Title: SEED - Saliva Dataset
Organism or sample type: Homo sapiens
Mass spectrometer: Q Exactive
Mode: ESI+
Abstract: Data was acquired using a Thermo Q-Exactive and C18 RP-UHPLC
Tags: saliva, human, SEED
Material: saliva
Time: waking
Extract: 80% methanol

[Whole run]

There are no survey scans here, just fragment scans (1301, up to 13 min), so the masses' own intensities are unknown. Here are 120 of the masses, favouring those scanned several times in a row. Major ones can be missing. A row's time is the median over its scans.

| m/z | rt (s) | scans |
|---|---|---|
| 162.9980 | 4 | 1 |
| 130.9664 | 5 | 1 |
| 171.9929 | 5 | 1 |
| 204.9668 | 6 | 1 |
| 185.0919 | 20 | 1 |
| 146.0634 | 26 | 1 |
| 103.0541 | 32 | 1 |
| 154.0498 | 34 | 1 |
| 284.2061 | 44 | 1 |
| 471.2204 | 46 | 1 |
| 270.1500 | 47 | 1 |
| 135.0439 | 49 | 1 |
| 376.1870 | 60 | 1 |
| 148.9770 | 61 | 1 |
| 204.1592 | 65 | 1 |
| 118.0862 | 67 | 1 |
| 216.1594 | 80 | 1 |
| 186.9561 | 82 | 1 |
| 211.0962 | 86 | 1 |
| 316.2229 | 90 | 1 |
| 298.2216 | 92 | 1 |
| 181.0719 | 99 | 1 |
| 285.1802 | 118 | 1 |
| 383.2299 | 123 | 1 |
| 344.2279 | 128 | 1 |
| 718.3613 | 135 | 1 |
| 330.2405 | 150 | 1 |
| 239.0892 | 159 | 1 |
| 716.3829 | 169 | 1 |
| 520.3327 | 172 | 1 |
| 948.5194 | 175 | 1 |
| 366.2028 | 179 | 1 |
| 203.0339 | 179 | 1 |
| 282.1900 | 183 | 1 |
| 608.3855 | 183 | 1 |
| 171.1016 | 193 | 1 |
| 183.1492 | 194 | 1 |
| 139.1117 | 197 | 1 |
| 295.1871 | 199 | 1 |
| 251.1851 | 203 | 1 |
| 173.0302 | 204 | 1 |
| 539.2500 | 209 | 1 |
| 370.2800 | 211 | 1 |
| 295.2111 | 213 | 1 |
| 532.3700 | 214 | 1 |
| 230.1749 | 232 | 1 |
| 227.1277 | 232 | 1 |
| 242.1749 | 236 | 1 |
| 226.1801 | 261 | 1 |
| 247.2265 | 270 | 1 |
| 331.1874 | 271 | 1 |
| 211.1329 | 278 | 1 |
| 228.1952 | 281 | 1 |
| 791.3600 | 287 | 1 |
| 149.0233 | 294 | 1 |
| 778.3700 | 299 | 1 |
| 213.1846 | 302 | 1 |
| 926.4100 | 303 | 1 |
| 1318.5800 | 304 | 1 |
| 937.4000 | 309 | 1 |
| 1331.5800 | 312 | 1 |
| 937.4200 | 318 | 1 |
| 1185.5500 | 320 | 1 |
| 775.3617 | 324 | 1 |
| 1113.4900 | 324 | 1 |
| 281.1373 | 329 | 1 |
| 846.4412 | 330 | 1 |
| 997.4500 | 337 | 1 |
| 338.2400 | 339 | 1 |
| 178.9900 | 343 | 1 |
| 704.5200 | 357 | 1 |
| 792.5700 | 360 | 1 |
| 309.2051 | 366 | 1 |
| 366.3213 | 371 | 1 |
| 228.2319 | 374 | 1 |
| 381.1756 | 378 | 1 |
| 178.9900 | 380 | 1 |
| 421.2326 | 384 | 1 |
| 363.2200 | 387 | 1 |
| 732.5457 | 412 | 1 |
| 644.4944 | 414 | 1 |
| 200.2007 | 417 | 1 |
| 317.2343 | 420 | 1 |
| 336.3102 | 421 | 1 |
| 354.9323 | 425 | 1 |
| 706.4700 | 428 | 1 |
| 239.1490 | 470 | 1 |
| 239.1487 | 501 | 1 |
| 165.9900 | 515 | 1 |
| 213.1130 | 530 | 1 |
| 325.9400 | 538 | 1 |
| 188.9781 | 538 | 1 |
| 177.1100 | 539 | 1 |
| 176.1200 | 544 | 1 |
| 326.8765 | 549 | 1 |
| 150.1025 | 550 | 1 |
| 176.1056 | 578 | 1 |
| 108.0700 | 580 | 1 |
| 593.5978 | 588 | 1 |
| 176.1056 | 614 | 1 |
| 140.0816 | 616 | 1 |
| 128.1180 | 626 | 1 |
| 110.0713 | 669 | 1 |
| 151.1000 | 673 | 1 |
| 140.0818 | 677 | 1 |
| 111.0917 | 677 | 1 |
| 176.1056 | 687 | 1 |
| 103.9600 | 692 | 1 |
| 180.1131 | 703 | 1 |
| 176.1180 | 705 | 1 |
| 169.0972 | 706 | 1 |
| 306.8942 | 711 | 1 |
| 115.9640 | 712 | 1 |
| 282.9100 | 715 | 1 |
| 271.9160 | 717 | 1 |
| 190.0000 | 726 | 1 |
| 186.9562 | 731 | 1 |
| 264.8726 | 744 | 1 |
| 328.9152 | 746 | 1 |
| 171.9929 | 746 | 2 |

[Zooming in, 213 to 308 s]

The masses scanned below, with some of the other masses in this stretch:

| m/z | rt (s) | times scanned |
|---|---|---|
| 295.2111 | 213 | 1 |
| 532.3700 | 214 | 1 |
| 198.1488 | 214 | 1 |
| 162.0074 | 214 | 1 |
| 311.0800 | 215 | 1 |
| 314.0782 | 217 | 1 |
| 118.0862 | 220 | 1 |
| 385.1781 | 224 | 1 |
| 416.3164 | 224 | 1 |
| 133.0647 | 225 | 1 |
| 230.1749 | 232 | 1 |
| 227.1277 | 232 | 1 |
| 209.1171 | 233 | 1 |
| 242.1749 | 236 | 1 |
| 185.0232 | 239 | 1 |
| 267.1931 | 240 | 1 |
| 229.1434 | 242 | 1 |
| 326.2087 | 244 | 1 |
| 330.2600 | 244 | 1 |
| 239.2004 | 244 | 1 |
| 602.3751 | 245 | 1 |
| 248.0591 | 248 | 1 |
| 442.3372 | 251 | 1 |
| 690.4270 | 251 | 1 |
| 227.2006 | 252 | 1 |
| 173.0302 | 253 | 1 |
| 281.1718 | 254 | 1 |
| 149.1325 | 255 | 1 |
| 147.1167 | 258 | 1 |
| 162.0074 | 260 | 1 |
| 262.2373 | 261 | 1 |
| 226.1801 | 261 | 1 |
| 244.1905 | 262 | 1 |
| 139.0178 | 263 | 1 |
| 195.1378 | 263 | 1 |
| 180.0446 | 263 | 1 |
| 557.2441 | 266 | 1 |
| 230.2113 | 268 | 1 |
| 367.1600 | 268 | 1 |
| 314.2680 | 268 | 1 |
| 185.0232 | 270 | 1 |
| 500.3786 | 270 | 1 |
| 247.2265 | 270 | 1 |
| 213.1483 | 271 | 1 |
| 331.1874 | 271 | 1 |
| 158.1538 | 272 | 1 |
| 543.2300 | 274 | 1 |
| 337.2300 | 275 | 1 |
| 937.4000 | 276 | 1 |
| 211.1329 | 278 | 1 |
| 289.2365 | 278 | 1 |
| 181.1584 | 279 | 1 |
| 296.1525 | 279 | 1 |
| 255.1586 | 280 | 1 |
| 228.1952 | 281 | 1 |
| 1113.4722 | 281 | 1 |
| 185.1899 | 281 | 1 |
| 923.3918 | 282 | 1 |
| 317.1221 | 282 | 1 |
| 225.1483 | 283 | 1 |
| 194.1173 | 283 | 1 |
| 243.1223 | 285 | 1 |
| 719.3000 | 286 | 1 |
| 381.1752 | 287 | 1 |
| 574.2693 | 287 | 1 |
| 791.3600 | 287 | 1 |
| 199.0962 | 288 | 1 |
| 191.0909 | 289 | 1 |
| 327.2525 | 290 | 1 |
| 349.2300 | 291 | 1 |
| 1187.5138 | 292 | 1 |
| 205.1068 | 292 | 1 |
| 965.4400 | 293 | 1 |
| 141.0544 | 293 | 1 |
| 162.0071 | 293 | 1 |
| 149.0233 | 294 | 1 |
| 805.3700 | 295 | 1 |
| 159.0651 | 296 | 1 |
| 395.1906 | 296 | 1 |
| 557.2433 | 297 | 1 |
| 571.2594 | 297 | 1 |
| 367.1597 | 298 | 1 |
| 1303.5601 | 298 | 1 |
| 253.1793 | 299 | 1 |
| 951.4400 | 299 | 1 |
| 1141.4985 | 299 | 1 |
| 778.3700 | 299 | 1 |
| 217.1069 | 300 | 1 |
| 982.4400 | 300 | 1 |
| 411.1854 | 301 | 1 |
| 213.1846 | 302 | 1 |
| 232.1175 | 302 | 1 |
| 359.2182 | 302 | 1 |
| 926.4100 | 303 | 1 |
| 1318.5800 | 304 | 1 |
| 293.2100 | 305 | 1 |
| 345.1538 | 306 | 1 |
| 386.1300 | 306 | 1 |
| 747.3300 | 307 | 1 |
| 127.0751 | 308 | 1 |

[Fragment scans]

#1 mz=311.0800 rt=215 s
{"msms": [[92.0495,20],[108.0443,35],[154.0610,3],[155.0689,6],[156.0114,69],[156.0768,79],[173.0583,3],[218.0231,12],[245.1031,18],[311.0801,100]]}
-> C12H14N4O4S, seen as [M+H]+. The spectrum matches Sulfadimethoxine, COc1cc(NS(=O)(=O)c2ccc(N)cc2)nc(OC)n1 (MSI level 2). The spectrum does not separate it from Sulfadoxine (COc1ncnc(NS(=O)(=O)c2ccc(N)cc2)c1OC). Compound class: Benzenoids / Benzene and substituted derivatives.
Peaks: 92.0495 = C6H6N+ | 108.0443 = C6H6NO+ | 154.0610 = C6H8N3O2+ | 156.0114 = C6H6NO2S+ | 156.0768 = C6H10N3O2+ | 218.0231 = C6H8N3O4S+ | 245.1031 = C12H13N4O2+ | 311.0801 = C12H15N4O4S+ (precursor)

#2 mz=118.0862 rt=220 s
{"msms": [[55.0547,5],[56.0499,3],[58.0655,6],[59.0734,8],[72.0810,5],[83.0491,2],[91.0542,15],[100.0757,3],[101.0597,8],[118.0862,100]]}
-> The ion is C5H12NO2+. (p = 1.00).
Peaks: 55.0547 = C4H7+ | 56.0499 = C3H6N+ | 58.0655 = C3H8N+ | 72.0810 = C4H10N+ | 83.0491 = C5H7O+ | 100.0757 = C5H10NO+ | 101.0597 = C5H9O2+ | 118.0862 = C5H12NO2+ (precursor)

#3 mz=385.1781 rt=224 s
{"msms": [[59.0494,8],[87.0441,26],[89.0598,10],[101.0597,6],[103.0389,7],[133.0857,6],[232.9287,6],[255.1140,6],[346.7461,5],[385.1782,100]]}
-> Small ions: 103.0389 C4H7O3+, 101.0597 C5H9O2+, 89.0598 C4H9O2+, 87.0441 C4H7O2+, 59.0494 C3H7O+. Commonly read as 89.0598 (polyethylene glycol unit), though other structures fit. Tentative formulas, best first: C19H30O6P+ 0.11. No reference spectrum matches.

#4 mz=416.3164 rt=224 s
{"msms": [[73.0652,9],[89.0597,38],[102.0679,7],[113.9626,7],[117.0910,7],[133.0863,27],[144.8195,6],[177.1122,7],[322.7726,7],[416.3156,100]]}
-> The ion is C26H42NO3+. (p = 0.93). Class: Steroids and steroid derivatives. This scan alone may not settle the call.
Peaks: 73.0652 = C4H9O+ | 117.0910 = C6H13O2+ | 416.3156 = C26H42NO3+ (precursor)

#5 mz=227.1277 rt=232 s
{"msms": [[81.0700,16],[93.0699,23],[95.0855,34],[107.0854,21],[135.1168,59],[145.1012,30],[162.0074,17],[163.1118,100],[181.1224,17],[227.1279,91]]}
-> Likely formula C12H18O4 ([M+H]+, ion C12H19O4+). (p = 0.91).
Peaks: 81.0700 = C6H9+ | 93.0699 = C7H9+ | 95.0855 = C7H11+ | 107.0854 = C8H11+ | 135.1168 = C10H15+ | 145.1012 = C11H13+ | 163.1118 = C11H15O+ | 181.1224 = C11H17O2+ | 227.1279 = C12H19O4+ (precursor)

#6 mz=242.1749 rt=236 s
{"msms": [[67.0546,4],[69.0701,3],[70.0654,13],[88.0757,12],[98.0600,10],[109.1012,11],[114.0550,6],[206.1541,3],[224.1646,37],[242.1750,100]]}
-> The ion is C13H24NO3+. (p = 1.00).
Peaks: 67.0546 = C5H7+ | 69.0701 = C5H9+ | 70.0654 = C4H8N+ | 88.0757 = C4H10NO+ | 98.0600 = C5H8NO+ | 109.1012 = C8H13+ | 114.0550 = C5H8NO2+ | 206.1541 = C13H20NO+ | 224.1646 = C13H22NO2+ | 242.1750 = C13H24NO3+ (precursor)

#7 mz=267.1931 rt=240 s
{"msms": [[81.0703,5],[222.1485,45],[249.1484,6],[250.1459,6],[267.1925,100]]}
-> The ion is C14H28NaO3+. This ion alone may not settle the call.

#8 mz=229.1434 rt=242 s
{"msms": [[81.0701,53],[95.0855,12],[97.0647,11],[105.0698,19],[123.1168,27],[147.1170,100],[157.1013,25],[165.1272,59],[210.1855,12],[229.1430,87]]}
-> Tentative: FA 12:2;O2 (C12H20O4, [M+H]+). (fatty acid).
Peaks: 81.0701 = C6H9+ | 95.0855 = C7H11+ | 97.0647 = C6H9O+ | 105.0698 = C8H9+ | 123.1168 = C9H15+ | 147.1170 = C11H15+ | 157.1013 = C12H13+ | 165.1272 = C11H17O+ | 229.1430 = C12H21O4+ (precursor)

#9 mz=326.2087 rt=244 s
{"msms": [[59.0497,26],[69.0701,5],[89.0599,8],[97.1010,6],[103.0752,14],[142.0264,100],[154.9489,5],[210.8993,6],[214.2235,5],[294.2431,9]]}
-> Small ions: 97.1010 C7H13+, 89.0599 C4H9O2+, 59.0497 C3H7O+. Tentative formulas, best first: C14H33NO5P+ 0.11. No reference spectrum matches.

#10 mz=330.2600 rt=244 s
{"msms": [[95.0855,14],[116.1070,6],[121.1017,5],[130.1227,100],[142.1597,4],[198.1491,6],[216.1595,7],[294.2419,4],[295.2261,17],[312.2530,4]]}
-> Small ions: 130.1227 C7H16NO+, 121.1017 C9H13+, 116.1070 C6H14NO+, 95.0855 C7H11+. Formula: undetermined. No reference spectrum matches.

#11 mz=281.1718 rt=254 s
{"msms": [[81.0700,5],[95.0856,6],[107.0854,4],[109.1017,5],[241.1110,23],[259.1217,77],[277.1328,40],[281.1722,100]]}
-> Ion formula probably C14H26NaO4+. This spectrum alone may not be enough to confirm it. Some main peaks are unassigned, so the spectrum may be mixed.

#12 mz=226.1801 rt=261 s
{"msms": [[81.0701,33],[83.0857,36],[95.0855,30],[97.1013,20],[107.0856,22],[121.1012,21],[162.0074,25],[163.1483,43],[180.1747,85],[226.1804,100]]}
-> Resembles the [M+H-H2O]+ spectrum of FA 13:1;O2 (m/z 227.1642); the precursor differs by +HN -O. Ion formula C13H24NO2+. The formula is firmer than the structure.
Peaks: 81.0701 = C6H9+ | 83.0857 = C6H11+ | 95.0855 = C7H11+ | 97.1013 = C7H13+ | 107.0856 = C8H11+ | 121.1012 = C9H13+ | 163.1483 = C12H19+ | 180.1747 = C12H22N+ | 226.1804 = C13H24NO2+ (precursor)

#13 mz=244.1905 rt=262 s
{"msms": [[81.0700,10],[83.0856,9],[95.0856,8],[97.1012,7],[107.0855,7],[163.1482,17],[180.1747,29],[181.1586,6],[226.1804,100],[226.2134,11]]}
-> Likely formula C13H25NO3 ([M+H]+, ion C13H26NO3+). (p = 0.98). Class: Fatty Acyls.
Ranked candidates for C13H25NO3 [M+H]+: 13-amino-13-oxotridecanoic acid, NC(=O)CCCCCCCCCCCC(=O)O (in silico), p=0.21 | none of these, p=0.79
Peaks: 81.0700 = C6H9+ | 83.0856 = C6H11+ | 95.0856 = C7H11+ | 97.1012 = C7H13+ | 107.0855 = C8H11+ | 163.1482 = C12H19+ | 180.1747 = C12H22N+ | 181.1586 = C12H21O+ | 226.1804 = C13H24NO2+

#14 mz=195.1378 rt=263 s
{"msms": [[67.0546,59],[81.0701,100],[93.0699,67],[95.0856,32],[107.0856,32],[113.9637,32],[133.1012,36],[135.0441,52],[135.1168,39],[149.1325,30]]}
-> The ion is C12H19O2+. (p = 1.00).
Peaks: 67.0546 = C5H7+ | 81.0701 = C6H9+ | 93.0699 = C7H9+ | 95.0856 = C7H11+ | 107.0856 = C8H11+ | 133.1012 = C10H13+ | 135.1168 = C10H15+ | 149.1325 = C11H17+

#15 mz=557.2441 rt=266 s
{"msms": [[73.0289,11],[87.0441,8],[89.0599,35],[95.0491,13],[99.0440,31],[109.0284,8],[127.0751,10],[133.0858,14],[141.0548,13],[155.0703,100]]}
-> Ion formula probably C23H41O15+. (p = 0.82).
Peaks: 73.0289 = C3H5O2+ | 87.0441 = C4H7O2+ | 89.0599 = C4H9O2+ | 95.0491 = C6H7O+ | 99.0440 = C5H7O2+ | 109.0284 = C6H5O2+ | 127.0751 = C7H11O2+ | 133.0858 = C6H13O3+ | 141.0548 = C7H9O3+ | 155.0703 = C8H11O3+

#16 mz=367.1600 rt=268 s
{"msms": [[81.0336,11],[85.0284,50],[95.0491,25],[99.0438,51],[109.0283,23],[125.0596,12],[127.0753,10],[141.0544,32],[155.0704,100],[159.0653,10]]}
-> Ion formula probably C15H27O10+. (p = 0.88).
Peaks: 81.0336 = C5H5O+ | 85.0284 = C4H5O2+ | 95.0491 = C6H7O+ | 99.0438 = C5H7O2+ | 109.0283 = C6H5O2+ | 125.0596 = C7H9O2+ | 127.0753 = C7H11O2+ | 141.0544 = C7H9O3+ | 155.0704 = C8H11O3+ | 159.0653 = C7H11O4+

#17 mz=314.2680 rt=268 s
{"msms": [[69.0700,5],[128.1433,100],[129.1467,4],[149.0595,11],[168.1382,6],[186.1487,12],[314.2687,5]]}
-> The ion is C18H36NO3+. (p = 0.99).
Peaks: 69.0700 = C5H9+ | 128.1433 = C8H18N+ | 168.1382 = C10H18NO+ | 186.1487 = C10H20NO2+ | 314.2687 = C18H36NO3+ (precursor)

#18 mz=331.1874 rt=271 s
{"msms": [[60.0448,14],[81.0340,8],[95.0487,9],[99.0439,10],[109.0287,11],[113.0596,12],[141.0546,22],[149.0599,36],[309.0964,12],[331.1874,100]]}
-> Ion formula probably C18H28NaO4+. This ion alone may not settle the call. (p = 0.85).
Peaks: 81.0340 = C5H5O+ | 95.0487 = C6H7O+ | 99.0439 = C5H7O2+ | 109.0287 = C6H5O2+ | 113.0596 = C6H9O2+ | 141.0546 = C7H9O3+ | 149.0599 = C9H9O2+ | 331.1874 = C18H28NaO4+ (precursor)

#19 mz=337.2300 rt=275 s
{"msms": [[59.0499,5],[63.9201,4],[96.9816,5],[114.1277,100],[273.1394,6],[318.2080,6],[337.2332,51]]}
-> Tentative formulas, best first: C19H33N2OS+ 0.58. The first would be C19H32N2OS as [M+H]+. Assuming C19H33N2OS+: assigned product ions: 114.1277 C7H16N+, 59.0499 C3H7O+. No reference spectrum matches.

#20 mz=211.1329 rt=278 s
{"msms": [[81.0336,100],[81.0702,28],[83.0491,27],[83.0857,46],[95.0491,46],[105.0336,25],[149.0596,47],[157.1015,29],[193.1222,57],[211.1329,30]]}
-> Likely formula C12H18O3 ([M+H]+, ion C12H19O3+). (p = 0.85).
Ranked candidates for C12H18O3 [M+H]+: 2-furan-octanoic acid, O=C(O)CCCCCCCc1ccco1, p=0.11 | none of these, p=0.89
Peaks: 81.0336 = C5H5O+ | 81.0702 = C6H9+ | 83.0491 = C5H7O+ | 83.0857 = C6H11+ | 95.0491 = C6H7O+ | 105.0336 = C7H5O+ | 149.0596 = C9H9O2+ | 157.1015 = C12H13+ | 193.1222 = C12H17O2+ | 211.1329 = C12H19O3+ (precursor)

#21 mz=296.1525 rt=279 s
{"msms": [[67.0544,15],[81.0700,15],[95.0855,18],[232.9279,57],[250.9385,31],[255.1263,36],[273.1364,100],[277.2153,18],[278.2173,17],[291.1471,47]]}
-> Small ions: 95.0855 C7H11+, 81.0700 C6H9+, 67.0544 C5H7+. Formula: undetermined. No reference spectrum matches.

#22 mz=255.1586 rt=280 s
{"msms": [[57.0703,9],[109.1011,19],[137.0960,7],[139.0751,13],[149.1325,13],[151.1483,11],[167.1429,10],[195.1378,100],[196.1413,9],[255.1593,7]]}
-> Likely formula C14H22O4 ([M+H]+, ion C14H23O4+). (p = 0.91).
Peaks: 57.0703 = C4H9+ | 109.1011 = C8H13+ | 137.0960 = C9H13O+ | 139.0751 = C8H11O2+ | 149.1325 = C11H17+ | 151.1483 = C11H19+ | 167.1429 = C11H19O+ | 195.1378 = C12H19O2+ | 255.1593 = C14H23O4+ (precursor)

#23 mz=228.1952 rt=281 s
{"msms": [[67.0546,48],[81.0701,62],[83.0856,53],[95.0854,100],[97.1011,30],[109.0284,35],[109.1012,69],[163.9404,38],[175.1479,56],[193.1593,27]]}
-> The ion is C13H26NO2+. (p = 1.00).
Peaks: 67.0546 = C5H7+ | 81.0701 = C6H9+ | 83.0856 = C6H11+ | 95.0854 = C7H11+ | 97.1011 = C7H13+ | 109.1012 = C8H13+ | 175.1479 = C13H19+ | 193.1593 = C13H21O+

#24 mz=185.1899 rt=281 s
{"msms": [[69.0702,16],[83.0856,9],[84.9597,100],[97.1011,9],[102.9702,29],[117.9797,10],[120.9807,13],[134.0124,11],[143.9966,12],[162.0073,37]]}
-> The ion is C12H25O+. This ion alone may not settle the call. Some main peaks are unassigned, so the spectrum may be mixed.

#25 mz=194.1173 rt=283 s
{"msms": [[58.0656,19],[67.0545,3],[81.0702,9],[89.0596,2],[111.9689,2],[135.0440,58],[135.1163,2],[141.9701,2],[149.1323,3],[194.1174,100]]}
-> The ion is C11H16NO2+. (p = 1.00).
Peaks: 58.0656 = C3H8N+ | 67.0545 = C5H7+ | 81.0702 = C6H9+ | 135.0440 = C8H7O2+ | 194.1174 = C11H16NO2+ (precursor)

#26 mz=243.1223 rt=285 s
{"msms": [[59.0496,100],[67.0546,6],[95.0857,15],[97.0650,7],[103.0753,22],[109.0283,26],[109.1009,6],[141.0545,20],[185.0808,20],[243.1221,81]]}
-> The ion is C12H19O5+. (p = 0.99).
Peaks: 59.0496 = C3H7O+ | 67.0546 = C5H7+ | 95.0857 = C7H11+ | 97.0650 = C6H9O+ | 103.0753 = C5H11O2+ | 109.0283 = C6H5O2+ | 109.1009 = C8H13+ | 141.0545 = C7H9O3+ | 185.0808 = C9H13O4+ | 243.1221 = C12H19O5+ (precursor)

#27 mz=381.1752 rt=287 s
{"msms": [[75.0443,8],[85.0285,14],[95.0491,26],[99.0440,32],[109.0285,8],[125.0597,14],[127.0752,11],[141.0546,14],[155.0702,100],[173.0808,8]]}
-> The ion is C16H29O10+. (p = 0.98).
Peaks: 75.0443 = C3H7O2+ | 85.0285 = C4H5O2+ | 95.0491 = C6H7O+ | 99.0440 = C5H7O2+ | 109.0285 = C6H5O2+ | 125.0597 = C7H9O2+ | 127.0752 = C7H11O2+ | 141.0546 = C7H9O3+ | 155.0702 = C8H11O3+ | 173.0808 = C8H13O4+

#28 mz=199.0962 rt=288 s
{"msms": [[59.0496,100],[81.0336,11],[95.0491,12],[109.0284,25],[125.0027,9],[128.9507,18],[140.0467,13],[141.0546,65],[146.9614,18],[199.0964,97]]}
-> The ion is C10H15O4+. (p = 0.99).
Peaks: 59.0496 = C3H7O+ | 81.0336 = C5H5O+ | 95.0491 = C6H7O+ | 109.0284 = C6H5O2+ | 140.0467 = C7H8O3+• | 141.0546 = C7H9O3+ | 199.0964 = C10H15O4+ (precursor)

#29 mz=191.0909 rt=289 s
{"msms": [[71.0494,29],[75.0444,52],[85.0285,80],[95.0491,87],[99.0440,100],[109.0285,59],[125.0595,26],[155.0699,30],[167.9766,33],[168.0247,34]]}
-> The ion is C8H15O5+. (p = 0.93).
Ranked candidates: COCC1OC(O)C(OC)C(O)C1O as [M+H-H2O]+, p=0.06 | 2,4-dimethoxy-6,8-dioxabicyclo[3.2.1]octan-3-ol, COC1C2COC(O2)C(OC)C1O as [M+H]+, p=0.03 | 3,6-di-O-methyl-glucose, COCC1OC(O)C(O)C(OC)C1O as [M+H-H2O]+, p=0.03 | none of these, p=0.88
Peaks: 71.0494 = C4H7O+ | 75.0444 = C3H7O2+ | 85.0285 = C4H5O2+ | 95.0491 = C6H7O+ | 99.0440 = C5H7O2+ | 109.0285 = C6H5O2+ | 125.0595 = C7H9O2+ | 155.0699 = C8H11O3+

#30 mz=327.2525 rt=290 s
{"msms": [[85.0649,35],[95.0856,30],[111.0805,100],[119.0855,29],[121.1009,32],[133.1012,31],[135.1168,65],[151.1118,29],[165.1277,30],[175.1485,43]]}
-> Likely formula C19H34O4 ([M+H]+, ion C19H35O4+). (p = 0.73).
Peaks: 85.0649 = C5H9O+ | 95.0856 = C7H11+ | 111.0805 = C7H11O+ | 119.0855 = C9H11+ | 121.1009 = C9H13+ | 133.1012 = C10H13+ | 135.1168 = C10H15+ | 151.1118 = C10H15O+ | 165.1277 = C11H17O+ | 175.1485 = C13H19+

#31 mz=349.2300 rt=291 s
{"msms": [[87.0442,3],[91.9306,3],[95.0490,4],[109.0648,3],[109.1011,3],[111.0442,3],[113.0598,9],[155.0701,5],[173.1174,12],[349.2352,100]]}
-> Small ions: 113.0598 C6H9O2+, 111.0442 C6H7O2+, 109.1011 C8H13+, 109.0648 C7H9O+, 87.0442 C4H7O2+. Formula: undetermined. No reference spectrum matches.

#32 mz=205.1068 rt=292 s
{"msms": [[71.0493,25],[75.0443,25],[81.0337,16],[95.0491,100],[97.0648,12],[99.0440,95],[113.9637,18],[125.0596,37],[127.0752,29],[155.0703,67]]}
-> The ion is C9H17O5+. (p = 0.99).
Peaks: 71.0493 = C4H7O+ | 75.0443 = C3H7O2+ | 81.0337 = C5H5O+ | 95.0491 = C6H7O+ | 97.0648 = C6H9O+ | 99.0440 = C5H7O2+ | 125.0596 = C7H9O2+ | 127.0752 = C7H11O2+ | 155.0703 = C8H11O3+

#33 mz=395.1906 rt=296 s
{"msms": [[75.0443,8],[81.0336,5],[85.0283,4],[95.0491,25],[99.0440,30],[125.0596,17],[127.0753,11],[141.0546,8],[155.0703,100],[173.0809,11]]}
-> Likely formula C17H30O10 ([M+H]+, ion C17H31O10+). (p = 0.80).
Ranked candidates for C17H30O10 [M+H]+: COCC1OC(OC2C3COC(O3)C(OC)C2OC)C(OC)C(OC)C1O (in silico), p=0.10 | COCC1OC(OC2C3COC(O3)C(O)C2OC)C(OC)C(OC)C1OC (in silico), p=0.03 | COCC1OC(OC2C=C(OC)C(O)OC2CO)C(OC)C(OC)C1OC, p=0.03 | COCC1OC(OC2C3COC(O3)C(OC)C2OC)C(O)C(OC)C1OC (in silico), p=0.03 | none of these, p=0.81
Peaks: 75.0443 = C3H7O2+ | 81.0336 = C5H5O+ | 85.0283 = C4H5O2+ | 95.0491 = C6H7O+ | 99.0440 = C5H7O2+ | 125.0596 = C7H9O2+ | 127.0753 = C7H11O2+ | 141.0546 = C7H9O3+ | 155.0703 = C8H11O3+ | 173.0809 = C8H13O4+

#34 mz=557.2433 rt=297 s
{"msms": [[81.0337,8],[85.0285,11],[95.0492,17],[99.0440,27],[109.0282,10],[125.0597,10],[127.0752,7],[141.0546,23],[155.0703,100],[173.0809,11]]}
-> The ion is C23H41O15+. (p = 0.97).
Peaks: 81.0337 = C5H5O+ | 85.0285 = C4H5O2+ | 95.0492 = C6H7O+ | 99.0440 = C5H7O2+ | 109.0282 = C6H5O2+ | 125.0597 = C7H9O2+ | 127.0752 = C7H11O2+ | 141.0546 = C7H9O3+ | 155.0703 = C8H11O3+ | 173.0809 = C8H13O4+

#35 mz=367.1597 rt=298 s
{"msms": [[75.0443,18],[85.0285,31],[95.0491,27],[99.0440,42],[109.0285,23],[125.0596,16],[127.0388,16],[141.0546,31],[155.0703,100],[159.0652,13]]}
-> Ion formula probably C15H27O10+. (p = 0.88).
Peaks: 75.0443 = C3H7O2+ | 85.0285 = C4H5O2+ | 95.0491 = C6H7O+ | 99.0440 = C5H7O2+ | 109.0285 = C6H5O2+ | 125.0596 = C7H9O2+ | 127.0388 = C6H7O3+ | 141.0546 = C7H9O3+ | 155.0703 = C8H11O3+ | 159.0652 = C7H11O4+

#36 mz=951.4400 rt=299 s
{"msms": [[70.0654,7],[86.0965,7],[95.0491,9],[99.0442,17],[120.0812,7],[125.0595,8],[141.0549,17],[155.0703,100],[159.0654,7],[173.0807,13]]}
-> Small ions: 155.0703 C8H11O3+, 141.0549 C7H9O3+, 120.0812 C8H10N+, 99.0442 C5H7O2+, 95.0491 C6H7O+, 86.0965 C5H12N+, 70.0654 C4H8N+. Formula: undetermined. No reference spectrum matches.

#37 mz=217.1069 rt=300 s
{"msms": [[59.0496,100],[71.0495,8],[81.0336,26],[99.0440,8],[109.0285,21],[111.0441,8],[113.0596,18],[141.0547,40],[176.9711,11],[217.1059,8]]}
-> The ion is C10H17O5+. (p = 0.93).
Peaks: 59.0496 = C3H7O+ | 71.0495 = C4H7O+ | 81.0336 = C5H5O+ | 99.0440 = C5H7O2+ | 109.0285 = C6H5O2+ | 111.0441 = C6H7O2+ | 113.0596 = C6H9O2+ | 141.0547 = C7H9O3+ | 217.1059 = C10H17O5+ (precursor)

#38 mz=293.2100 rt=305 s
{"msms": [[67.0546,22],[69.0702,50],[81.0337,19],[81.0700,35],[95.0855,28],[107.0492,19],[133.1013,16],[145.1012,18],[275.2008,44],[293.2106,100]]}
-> The ion is C18H29O3+. (p = 1.00). Class: Fatty Acyls.
Peaks: 67.0546 = C5H7+ | 69.0702 = C5H9+ | 81.0337 = C5H5O+ | 81.0700 = C6H9+ | 95.0855 = C7H11+ | 107.0492 = C7H7O+ | 133.1013 = C10H13+ | 145.1012 = C11H13+ | 275.2008 = C18H27O2+ | 293.2106 = C18H29O3+ (precursor)

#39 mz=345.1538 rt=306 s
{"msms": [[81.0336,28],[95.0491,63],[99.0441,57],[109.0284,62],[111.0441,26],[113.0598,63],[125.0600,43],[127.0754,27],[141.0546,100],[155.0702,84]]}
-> The ion is C16H25O8+. (p = 0.93).
Peaks: 81.0336 = C5H5O+ | 95.0491 = C6H7O+ | 99.0441 = C5H7O2+ | 109.0284 = C6H5O2+ | 111.0441 = C6H7O2+ | 113.0598 = C6H9O2+ | 125.0600 = C7H9O2+ | 127.0754 = C7H11O2+ | 141.0546 = C7H9O3+ | 155.0702 = C8H11O3+

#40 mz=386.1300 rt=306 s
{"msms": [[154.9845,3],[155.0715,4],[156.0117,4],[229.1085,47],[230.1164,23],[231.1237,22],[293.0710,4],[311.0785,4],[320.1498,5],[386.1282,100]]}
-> Likely formula C18H19N5O3S ([M+H]+, ion C18H20N5O3S+). (p = 0.98). Class: Benzene and substituted derivatives.
Ranked candidates for C18H19N5O3S [M+H]+: Nc1ccc(S(=O)(=O)Nc2nc3ccccc3nc2N2CCOCC2)cc1, p=0.11 | none of these, p=0.89
Peaks: 156.0117 = C6H6NO2S+ | 229.1085 = C12H13N4O+ | 230.1164 = C12H14N4O+• | 231.1237 = C12H15N4O+ | 293.0710 = C12H13N4O3S+ | 320.1498 = C18H18N5O+ | 386.1282 = C18H20N5O3S+ (precursor)

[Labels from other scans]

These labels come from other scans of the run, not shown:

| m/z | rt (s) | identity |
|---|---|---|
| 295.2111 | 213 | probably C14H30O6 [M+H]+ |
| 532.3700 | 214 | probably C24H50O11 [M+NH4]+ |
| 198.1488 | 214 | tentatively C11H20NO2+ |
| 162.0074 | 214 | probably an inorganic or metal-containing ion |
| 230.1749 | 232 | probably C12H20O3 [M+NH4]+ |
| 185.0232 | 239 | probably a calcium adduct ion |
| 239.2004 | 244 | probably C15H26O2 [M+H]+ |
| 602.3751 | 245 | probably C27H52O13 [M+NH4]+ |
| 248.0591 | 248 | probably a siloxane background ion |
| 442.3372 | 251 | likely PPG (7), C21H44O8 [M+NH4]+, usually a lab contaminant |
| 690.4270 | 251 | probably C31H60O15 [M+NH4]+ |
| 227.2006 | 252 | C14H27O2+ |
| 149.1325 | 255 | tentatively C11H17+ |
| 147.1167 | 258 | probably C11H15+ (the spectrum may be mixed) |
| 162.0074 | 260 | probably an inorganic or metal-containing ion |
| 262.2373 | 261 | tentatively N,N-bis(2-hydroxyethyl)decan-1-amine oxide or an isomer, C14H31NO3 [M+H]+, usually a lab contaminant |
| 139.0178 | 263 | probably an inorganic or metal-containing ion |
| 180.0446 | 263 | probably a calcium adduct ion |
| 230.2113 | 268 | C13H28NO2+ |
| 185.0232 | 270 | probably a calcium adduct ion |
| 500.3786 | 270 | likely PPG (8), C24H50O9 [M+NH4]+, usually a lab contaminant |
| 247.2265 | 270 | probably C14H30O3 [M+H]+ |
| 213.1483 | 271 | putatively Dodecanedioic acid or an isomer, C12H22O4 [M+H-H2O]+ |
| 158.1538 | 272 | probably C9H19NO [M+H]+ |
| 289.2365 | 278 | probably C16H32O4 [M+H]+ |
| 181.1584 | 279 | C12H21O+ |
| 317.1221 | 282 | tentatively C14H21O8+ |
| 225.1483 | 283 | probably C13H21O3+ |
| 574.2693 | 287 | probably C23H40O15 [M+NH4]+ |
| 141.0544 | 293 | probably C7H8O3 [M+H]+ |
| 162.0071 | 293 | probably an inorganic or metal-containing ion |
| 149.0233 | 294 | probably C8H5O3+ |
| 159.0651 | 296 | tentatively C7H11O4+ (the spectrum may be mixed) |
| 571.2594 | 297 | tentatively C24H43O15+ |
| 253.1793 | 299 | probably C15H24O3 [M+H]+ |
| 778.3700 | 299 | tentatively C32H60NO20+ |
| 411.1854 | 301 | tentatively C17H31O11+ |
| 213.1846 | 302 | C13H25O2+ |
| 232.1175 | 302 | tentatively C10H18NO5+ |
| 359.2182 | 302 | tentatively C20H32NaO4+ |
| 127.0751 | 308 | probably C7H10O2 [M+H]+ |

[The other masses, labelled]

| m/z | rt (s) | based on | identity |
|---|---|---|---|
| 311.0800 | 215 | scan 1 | putatively Sulfadimethoxine or an isomer, C12H14N4O4S [M+H]+, often an added standard |
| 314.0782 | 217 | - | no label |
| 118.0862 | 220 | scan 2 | C5H12NO2+ |
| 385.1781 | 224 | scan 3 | no label |
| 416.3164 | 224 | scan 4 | probably C26H42NO3+ |
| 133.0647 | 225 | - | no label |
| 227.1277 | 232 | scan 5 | probably C12H18O4 [M+H]+ |
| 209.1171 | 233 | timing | probably [M+H-H2O]+ of the molecule that gives 227.1277 (C12H18O4) |
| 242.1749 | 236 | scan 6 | C13H24NO3+ |
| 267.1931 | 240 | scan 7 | probably C14H28NaO3+ |
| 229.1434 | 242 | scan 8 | tentatively FA 12:2;O2 or an isomer, C12H20O4 [M+H]+ |
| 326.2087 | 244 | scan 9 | no label |
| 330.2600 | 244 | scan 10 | no label |
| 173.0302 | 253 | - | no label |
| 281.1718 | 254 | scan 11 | tentatively C14H26NaO4+ (the spectrum may be mixed) |
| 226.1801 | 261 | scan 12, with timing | probably [M+H-H2O]+ of the molecule that gives 244.1905 (C13H25NO3) |
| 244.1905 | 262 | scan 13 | probably C13H25NO3 [M+H]+ |
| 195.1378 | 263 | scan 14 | C12H19O2+ |
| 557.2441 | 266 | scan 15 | tentatively C23H41O15+ |
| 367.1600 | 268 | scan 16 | tentatively C15H27O10+ |
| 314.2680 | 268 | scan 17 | C18H36NO3+ |
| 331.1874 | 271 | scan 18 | tentatively C18H28NaO4+ |
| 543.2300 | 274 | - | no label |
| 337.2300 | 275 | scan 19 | no label |
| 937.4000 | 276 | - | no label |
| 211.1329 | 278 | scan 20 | probably C12H18O3 [M+H]+ |
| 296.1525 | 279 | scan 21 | no label |
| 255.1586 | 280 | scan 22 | probably C14H22O4 [M+H]+ |
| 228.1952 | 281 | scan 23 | C13H26NO2+ |
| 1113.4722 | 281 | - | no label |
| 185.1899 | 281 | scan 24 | probably C12H25O+ (the spectrum may be mixed) |
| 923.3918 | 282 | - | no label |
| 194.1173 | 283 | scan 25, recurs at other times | C11H16NO2+ (perhaps background, or a peak's tail) |
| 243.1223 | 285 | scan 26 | C12H19O5+ |
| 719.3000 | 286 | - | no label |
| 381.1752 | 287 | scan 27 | C16H29O10+ |
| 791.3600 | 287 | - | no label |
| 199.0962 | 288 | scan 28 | C10H15O4+ |
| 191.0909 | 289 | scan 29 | C8H15O5+ |
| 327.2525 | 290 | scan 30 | probably C19H34O4 [M+H]+ |
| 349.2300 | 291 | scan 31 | no label |
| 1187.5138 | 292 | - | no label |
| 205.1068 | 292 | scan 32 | C9H17O5+ |
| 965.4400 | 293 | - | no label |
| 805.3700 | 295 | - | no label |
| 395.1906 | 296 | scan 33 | probably C17H30O10 [M+H]+ |
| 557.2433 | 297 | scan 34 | C23H41O15+ |
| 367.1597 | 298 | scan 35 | tentatively C15H27O10+ |
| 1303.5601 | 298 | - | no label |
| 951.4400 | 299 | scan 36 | no label |
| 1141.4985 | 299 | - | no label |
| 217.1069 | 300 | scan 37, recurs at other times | C10H17O5+ (perhaps background, or a peak's tail) |
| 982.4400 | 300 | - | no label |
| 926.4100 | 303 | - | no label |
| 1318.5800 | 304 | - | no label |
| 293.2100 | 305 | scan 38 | C18H29O3+ |
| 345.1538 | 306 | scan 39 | C16H25O8+ |
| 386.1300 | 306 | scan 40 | probably C18H19N5O3S [M+H]+ |
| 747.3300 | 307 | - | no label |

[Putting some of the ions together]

- At 232 s, 2 masses probably come from one molecule, C12H18O4: 227.1277 [M+H]+ and 209.1171 [M+H-H2O]+.
- At 262 s, 2 masses probably come from one molecule, C13H25NO3: 244.1905 [M+H]+ and 226.1801 [M+H-H2O]+.